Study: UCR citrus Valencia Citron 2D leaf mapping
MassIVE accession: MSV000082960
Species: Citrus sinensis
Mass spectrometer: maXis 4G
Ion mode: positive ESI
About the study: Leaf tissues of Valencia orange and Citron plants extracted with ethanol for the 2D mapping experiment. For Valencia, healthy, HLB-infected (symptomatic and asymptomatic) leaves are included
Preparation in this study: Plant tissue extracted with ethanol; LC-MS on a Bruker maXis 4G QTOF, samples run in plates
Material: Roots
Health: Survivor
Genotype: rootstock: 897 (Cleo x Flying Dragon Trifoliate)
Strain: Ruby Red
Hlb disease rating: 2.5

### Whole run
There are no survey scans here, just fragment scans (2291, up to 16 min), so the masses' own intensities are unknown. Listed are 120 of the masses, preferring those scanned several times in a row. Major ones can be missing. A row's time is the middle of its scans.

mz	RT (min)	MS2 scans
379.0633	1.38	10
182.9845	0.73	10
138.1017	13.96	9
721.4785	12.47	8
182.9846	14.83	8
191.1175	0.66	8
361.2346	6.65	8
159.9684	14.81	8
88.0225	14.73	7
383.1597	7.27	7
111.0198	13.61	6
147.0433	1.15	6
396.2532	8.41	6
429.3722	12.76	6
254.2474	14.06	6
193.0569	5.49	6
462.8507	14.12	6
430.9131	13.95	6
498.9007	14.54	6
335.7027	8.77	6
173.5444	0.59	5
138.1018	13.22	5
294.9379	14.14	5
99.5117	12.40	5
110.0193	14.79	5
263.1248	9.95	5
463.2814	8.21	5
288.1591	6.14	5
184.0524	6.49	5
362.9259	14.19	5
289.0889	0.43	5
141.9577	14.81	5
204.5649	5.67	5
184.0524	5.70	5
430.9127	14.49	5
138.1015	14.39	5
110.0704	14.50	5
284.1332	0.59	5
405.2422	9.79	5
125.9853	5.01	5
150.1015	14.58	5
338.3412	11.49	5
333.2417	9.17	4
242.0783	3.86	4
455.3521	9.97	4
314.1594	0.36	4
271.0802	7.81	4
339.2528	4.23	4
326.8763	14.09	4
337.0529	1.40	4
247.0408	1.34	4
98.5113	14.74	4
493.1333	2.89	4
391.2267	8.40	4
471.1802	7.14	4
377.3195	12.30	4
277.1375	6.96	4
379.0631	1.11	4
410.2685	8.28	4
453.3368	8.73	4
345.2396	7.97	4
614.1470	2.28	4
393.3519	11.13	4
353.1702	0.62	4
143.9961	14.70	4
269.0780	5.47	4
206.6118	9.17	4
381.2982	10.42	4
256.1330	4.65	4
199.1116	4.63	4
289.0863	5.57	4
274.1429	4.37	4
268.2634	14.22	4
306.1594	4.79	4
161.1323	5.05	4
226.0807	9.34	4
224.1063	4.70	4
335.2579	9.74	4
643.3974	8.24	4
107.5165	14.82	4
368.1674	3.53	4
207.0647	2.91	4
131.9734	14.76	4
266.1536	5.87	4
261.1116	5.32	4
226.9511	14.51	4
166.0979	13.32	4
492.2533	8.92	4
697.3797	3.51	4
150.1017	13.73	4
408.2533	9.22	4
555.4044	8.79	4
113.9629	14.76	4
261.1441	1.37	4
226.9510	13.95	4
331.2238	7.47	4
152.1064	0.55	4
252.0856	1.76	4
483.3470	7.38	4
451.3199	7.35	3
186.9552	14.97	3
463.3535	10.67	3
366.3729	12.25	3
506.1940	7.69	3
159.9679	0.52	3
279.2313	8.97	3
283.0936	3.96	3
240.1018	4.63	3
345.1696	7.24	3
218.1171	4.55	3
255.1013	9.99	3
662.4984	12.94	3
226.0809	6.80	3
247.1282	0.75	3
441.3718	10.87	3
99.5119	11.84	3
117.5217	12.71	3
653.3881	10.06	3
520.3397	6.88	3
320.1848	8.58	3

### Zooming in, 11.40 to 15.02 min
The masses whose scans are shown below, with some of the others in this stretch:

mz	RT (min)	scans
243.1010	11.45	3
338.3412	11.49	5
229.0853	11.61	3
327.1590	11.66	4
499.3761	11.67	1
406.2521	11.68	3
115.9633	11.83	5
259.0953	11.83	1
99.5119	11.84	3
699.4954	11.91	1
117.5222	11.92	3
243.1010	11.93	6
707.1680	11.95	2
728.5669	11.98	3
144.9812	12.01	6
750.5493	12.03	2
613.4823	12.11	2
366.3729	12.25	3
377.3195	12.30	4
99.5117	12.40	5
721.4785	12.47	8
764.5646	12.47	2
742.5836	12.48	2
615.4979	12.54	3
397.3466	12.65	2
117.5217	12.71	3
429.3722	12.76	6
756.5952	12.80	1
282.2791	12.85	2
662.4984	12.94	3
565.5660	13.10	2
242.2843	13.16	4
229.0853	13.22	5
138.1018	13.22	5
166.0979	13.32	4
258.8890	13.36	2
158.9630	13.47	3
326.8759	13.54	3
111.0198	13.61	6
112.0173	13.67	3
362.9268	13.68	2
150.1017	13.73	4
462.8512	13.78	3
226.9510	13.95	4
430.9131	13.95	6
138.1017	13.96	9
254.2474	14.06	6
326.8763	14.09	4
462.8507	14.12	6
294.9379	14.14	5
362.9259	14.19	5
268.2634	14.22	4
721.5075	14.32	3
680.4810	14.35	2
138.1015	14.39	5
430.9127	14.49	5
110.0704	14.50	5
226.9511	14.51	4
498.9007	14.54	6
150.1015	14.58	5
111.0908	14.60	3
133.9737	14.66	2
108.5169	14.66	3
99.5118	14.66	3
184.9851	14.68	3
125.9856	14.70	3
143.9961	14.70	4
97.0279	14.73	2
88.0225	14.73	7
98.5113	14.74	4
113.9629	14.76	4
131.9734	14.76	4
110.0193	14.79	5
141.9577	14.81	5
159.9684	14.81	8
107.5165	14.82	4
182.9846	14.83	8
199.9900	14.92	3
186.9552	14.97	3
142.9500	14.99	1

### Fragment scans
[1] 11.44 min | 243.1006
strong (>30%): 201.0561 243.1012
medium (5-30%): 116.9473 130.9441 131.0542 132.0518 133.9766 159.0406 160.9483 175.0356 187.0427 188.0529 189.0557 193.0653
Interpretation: Composition C15H15O3+; not identified further. This scan alone may not settle the call.

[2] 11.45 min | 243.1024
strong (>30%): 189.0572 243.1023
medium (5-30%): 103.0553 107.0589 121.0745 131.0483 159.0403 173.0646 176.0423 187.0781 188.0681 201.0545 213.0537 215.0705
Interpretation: Mass differences fit C2H4 to 215.0705, C3H6 to 201.0545.

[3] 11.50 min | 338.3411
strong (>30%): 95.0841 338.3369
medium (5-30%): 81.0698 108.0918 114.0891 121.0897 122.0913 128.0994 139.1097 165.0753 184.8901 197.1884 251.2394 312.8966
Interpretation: Tentative composition C22H44NO+. This scan alone may not settle the call.

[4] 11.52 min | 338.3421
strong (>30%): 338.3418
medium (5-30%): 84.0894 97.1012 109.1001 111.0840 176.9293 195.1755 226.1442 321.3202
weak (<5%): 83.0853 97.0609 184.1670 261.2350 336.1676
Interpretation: Tentative composition C22H44NO+. This scan alone may not settle the call.

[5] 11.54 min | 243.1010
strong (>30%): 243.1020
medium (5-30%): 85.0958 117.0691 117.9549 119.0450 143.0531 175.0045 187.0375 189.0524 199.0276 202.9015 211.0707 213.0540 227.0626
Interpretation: Tentative composition C15H15O3+.

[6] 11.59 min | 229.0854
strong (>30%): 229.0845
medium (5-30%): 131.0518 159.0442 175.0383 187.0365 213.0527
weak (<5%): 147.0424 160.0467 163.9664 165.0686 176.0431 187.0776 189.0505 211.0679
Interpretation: Composition C14H13O3+; not identified further. This scan alone may not settle the call. Estimated probability 0.97.
Chance of each structure: Marmesin, CC(C)(O)C1Cc2cc3ccc(=O)oc3cc2O1 as [M+H-H2O]+ 0.09; 2-prop-1-en-2-yl-2,3-dihydrofuro[2,3-g]chromen-6-one, C=C(C)C1Cc2cc3oc(=O)ccc3cc2O1 as [M+H]+ 0.06; Aegelinol, CC1(C)Oc2cc3oc(=O)ccc3cc2CC1O as [M+H-H2O]+ 0.04; other 0.81
Peaks: 229.0845: C14H13O3+ (precursor); 213.0527: C13H9O3+ loss of CH4; 175.0383: C10H7O3+ loss of C4H6; 165.0686: C13H9+ loss of CH2O2 + H2O; 159.0442: C10H7O2+ loss of C4H6O

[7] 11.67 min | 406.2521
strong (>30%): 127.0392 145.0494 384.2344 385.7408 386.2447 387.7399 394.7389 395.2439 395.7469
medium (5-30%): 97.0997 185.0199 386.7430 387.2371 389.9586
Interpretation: Mass differences fit HF to 386.2447. Fragments with one fitting formula: 145.0494 C6H9O4+.

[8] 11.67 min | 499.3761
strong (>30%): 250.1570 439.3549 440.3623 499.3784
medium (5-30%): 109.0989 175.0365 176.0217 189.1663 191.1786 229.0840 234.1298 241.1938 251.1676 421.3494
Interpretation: Tentative composition C32H51O4+.

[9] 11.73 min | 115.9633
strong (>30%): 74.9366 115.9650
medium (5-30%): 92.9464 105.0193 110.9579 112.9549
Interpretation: Likely inorganic or metal-containing ion. This scan alone may not settle the call. Estimated probability 0.72.

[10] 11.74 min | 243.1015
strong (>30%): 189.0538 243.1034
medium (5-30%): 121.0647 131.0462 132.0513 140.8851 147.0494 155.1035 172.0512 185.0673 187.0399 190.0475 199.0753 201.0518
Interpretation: Mass differences fit C4H8 to 187.0399. Fragments with one fitting formula: 121.0647 C8H9O+.

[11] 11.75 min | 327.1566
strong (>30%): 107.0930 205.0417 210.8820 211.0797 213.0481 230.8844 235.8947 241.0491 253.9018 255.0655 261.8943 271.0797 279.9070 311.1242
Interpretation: Unassigned.

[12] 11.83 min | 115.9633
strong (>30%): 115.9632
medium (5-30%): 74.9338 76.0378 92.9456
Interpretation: Likely inorganic or metal-containing ion. This scan alone may not settle the call. Estimated probability 0.76.

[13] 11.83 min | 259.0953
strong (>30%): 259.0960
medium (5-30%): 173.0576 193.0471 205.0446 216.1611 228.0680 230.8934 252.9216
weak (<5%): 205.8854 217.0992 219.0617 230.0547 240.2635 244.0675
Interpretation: Tentative composition C15H15O4+. This scan alone may not settle the call.

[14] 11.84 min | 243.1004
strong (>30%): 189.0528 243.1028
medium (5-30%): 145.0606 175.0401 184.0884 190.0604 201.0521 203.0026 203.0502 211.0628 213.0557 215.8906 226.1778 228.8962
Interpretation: Mass differences fit C3H6 to 201.0521.

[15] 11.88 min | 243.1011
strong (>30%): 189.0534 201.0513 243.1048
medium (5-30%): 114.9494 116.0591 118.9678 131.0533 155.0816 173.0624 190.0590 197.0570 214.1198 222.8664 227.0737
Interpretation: Composition C15H15O3+; not identified further.

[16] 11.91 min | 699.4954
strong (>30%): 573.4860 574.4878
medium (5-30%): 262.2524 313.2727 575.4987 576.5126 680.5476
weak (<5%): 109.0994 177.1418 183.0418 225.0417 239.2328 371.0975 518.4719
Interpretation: Likely CCC=CCC=CCC=CCCCCCCCC(=O)OC(COC(=O)CCCCCCCCCCCCCCC)COP(=O)(O)OCC or a close isomer (C39H71O8P, [M+H]+). Estimated probability 0.75. Class: Glycerophospholipids.
Chance of each structure for C39H71O8P [M+H]+: CCC=CCC=CCC=CCCCCCCCC(=O)OC(COC(=O)CCCCCCCCCCCCCCC)COP(=O)(O)OCC 0.31; CCCCC=CCC=CCCCCCCCC(=O)OC(COC(=O)CCCCCCCC=CCCCCCCC)COP(=O)(O)OCC 0.14; CCCC=CCC=CCCCCCCCC(=O)OC(COC(=O)CCCCCCCC=CCCCCCCCC)COP(=O)(O)OCC 0.04; CCC=CCC=CCC=CCCCCCCCCCC(=O)OC(COC(=O)CCCCCCCCCCCCC)COP(=O)(O)OCC 0.04; CCCCCC=CCC=CCCCCCCCC(=O)OC(COC(=O)CCCCCCCC=CCCCCCC)COP(=O)(O)OCC 0.03; other 0.44
Peaks: 573.4860: C37H65O4+; 313.2727: C19H37O3+; 183.0418: C5H12O5P+

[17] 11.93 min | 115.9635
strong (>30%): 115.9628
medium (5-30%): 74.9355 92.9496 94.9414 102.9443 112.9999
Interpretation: Likely inorganic or metal-containing ion. Estimated probability 0.65.

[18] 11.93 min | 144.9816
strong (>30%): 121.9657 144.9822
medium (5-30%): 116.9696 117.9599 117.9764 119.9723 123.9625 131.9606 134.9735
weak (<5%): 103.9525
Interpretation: Likely inorganic or metal-containing ion. Estimated probability 0.80.

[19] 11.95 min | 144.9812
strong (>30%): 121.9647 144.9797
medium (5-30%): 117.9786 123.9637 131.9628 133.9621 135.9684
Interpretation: Likely inorganic or metal-containing ion. Estimated probability 0.80.

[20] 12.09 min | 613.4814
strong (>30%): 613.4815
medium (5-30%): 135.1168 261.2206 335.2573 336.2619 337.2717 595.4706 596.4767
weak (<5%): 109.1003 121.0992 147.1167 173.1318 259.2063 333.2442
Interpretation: C39H65O5+; most likely C39H64O5 as [M+H]+. No structure assigned. Estimated probability 0.92.
Peaks: 613.4815: C39H65O5+ (precursor); 596.4767: C39H64O4+•; 595.4706: C39H63O4+ loss of H2O; 337.2717: C21H37O3+; 335.2573: C21H35O3+; 261.2206: C18H29O+; 173.1318: C13H17+; 147.1167: C11H15+; 135.1168: C10H15+; 109.1003: C8H13+

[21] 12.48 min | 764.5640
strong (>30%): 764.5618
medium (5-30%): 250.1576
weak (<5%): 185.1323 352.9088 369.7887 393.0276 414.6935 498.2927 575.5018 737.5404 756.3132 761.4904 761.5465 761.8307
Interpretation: Composition C42H79NNaO9+; not identified further. Another ion of the same compound would help confirm this.

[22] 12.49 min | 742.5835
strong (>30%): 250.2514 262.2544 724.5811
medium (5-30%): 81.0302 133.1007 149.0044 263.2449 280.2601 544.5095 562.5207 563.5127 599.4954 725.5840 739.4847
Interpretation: Composition C42H80NO9+; not identified further. This scan alone may not settle the call.

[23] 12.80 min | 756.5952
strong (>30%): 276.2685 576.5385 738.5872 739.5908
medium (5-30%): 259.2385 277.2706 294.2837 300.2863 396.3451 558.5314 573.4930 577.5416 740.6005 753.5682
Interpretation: Composition C43H82NO9+; not identified further.

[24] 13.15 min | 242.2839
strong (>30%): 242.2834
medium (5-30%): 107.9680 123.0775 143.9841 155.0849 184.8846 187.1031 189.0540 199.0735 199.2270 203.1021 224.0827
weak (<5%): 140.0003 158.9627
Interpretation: Tentative composition C16H36N+. This scan alone may not settle the call.

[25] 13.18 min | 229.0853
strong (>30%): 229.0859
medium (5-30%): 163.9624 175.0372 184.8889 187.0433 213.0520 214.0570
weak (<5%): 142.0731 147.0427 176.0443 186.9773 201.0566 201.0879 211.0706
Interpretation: Composition C14H13O3+; not identified further.

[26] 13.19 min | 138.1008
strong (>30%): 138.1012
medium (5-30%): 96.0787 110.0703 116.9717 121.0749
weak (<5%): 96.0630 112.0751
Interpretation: C7H12N3+; most likely C7H11N3 as [M+H]+. No structure assigned.

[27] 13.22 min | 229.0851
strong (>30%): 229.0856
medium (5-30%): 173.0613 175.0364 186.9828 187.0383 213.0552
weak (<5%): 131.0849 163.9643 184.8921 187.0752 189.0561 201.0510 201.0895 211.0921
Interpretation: Tentative composition C14H13O3+.

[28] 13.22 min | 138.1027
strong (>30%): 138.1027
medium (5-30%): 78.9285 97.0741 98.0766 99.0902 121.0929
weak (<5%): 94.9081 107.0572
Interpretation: Tentative composition C7H12N3+. This scan alone may not settle the call.

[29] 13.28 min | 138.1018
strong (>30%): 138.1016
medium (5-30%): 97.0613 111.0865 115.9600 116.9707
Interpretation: Tentative composition C7H12N3+. This scan alone may not settle the call.

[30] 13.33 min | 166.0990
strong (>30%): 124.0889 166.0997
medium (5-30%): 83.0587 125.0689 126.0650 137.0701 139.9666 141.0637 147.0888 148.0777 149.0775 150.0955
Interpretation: Mass differences fit C2H2O to 124.0889.

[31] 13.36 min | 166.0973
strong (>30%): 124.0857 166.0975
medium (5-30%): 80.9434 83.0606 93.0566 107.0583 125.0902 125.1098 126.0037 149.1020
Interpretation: C8H12N3O+; most likely C8H11N3O as [M+H]+. No structure assigned. This scan alone may not settle the call. Estimated probability 0.88.
Peaks: 166.0975: C8H12N3O+ (precursor); 124.0857: C6H10N3+ loss of C2H2O; 93.0566: C6H7N+•; 83.0606: C4H7N2+ loss of C4H5NO

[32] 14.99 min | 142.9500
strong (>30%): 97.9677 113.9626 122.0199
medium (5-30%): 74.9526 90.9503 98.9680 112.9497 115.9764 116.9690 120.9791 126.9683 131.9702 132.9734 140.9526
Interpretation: Likely inorganic or metal-containing ion. Estimated probability 0.80.

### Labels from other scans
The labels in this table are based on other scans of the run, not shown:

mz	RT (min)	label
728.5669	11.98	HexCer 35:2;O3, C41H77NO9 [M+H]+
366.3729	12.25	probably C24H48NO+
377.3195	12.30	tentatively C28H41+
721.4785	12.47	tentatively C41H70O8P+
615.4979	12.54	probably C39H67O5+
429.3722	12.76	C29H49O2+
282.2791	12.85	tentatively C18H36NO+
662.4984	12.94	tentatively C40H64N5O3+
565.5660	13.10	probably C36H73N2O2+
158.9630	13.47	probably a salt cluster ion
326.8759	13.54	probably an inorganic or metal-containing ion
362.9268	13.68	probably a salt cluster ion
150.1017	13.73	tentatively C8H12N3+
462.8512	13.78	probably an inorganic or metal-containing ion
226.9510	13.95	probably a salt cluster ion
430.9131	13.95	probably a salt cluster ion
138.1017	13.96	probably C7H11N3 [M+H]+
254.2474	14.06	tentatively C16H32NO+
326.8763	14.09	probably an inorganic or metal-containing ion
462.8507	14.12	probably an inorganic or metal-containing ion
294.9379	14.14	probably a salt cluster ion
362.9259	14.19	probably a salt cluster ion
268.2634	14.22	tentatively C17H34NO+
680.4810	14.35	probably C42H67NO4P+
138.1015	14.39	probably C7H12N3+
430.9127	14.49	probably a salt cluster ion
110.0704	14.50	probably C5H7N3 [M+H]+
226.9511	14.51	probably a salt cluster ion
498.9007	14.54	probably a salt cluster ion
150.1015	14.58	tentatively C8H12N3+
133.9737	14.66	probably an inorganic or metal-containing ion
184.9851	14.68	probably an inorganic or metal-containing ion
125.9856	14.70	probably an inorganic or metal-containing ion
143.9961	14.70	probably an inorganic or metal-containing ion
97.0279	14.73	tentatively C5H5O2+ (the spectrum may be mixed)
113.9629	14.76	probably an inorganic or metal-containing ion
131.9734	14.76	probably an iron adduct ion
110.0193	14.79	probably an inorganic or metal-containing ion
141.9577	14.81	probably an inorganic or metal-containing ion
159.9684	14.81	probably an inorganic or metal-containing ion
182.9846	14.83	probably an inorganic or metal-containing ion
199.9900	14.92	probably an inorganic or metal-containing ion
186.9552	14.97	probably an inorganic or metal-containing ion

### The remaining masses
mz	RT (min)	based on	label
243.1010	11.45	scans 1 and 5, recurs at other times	probably C15H15O3+ (perhaps background, or a peak's tail)
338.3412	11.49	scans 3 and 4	tentatively C22H44NO+
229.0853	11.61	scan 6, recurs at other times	probably C14H13O3+ (perhaps background, or a peak's tail)
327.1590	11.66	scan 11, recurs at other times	unassigned (perhaps background, or a peak's tail)
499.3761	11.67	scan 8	tentatively C32H51O4+
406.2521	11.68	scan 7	unassigned
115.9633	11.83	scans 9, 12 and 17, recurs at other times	probably an inorganic or metal-containing ion (perhaps background, or a peak's tail)
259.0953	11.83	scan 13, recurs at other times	tentatively C15H15O4+ (perhaps background, or a peak's tail)
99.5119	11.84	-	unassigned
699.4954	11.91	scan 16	likely CCC=CCC=CCC=CCCCCCCCC(=O)OC(COC(=O)CCCCCCCCCCCCCCC)COP(=O)(O)OCC or an isomer, C39H71O8P [M+H]+
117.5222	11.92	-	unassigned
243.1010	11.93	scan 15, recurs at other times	probably C15H15O3+ (perhaps background, or a peak's tail)
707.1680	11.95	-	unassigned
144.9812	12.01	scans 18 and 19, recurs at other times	probably an inorganic or metal-containing ion (perhaps background, or a peak's tail)
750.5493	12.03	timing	probably [M+Na]+ of the molecule that gives 728.5669 (HexCer 35:2;O3)
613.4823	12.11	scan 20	probably C39H64O5 [M+H]+
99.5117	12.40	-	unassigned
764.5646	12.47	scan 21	probably C42H79NNaO9+
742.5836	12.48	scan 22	probably C42H80NO9+
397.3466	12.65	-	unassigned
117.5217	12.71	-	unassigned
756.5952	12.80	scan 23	probably C43H82NO9+
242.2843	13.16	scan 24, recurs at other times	tentatively C16H36N+ (perhaps background, or a peak's tail)
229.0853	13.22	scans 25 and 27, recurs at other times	probably C14H13O3+ (perhaps background, or a peak's tail)
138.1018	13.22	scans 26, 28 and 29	probably C7H11N3 [M+H]+
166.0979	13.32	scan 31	probably C8H11N3O [M+H]+
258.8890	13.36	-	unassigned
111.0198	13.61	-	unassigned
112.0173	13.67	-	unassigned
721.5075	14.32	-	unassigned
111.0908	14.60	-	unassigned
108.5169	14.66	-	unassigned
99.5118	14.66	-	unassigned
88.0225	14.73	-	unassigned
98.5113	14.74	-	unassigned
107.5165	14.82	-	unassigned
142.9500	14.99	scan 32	probably an inorganic or metal-containing ion

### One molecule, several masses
- At 11.98 min, 2 masses probably come from one molecule, HexCer 35:2;O3 (C41H77NO9): 728.5669 [M+H]+ and 750.5493 [M+Na]+.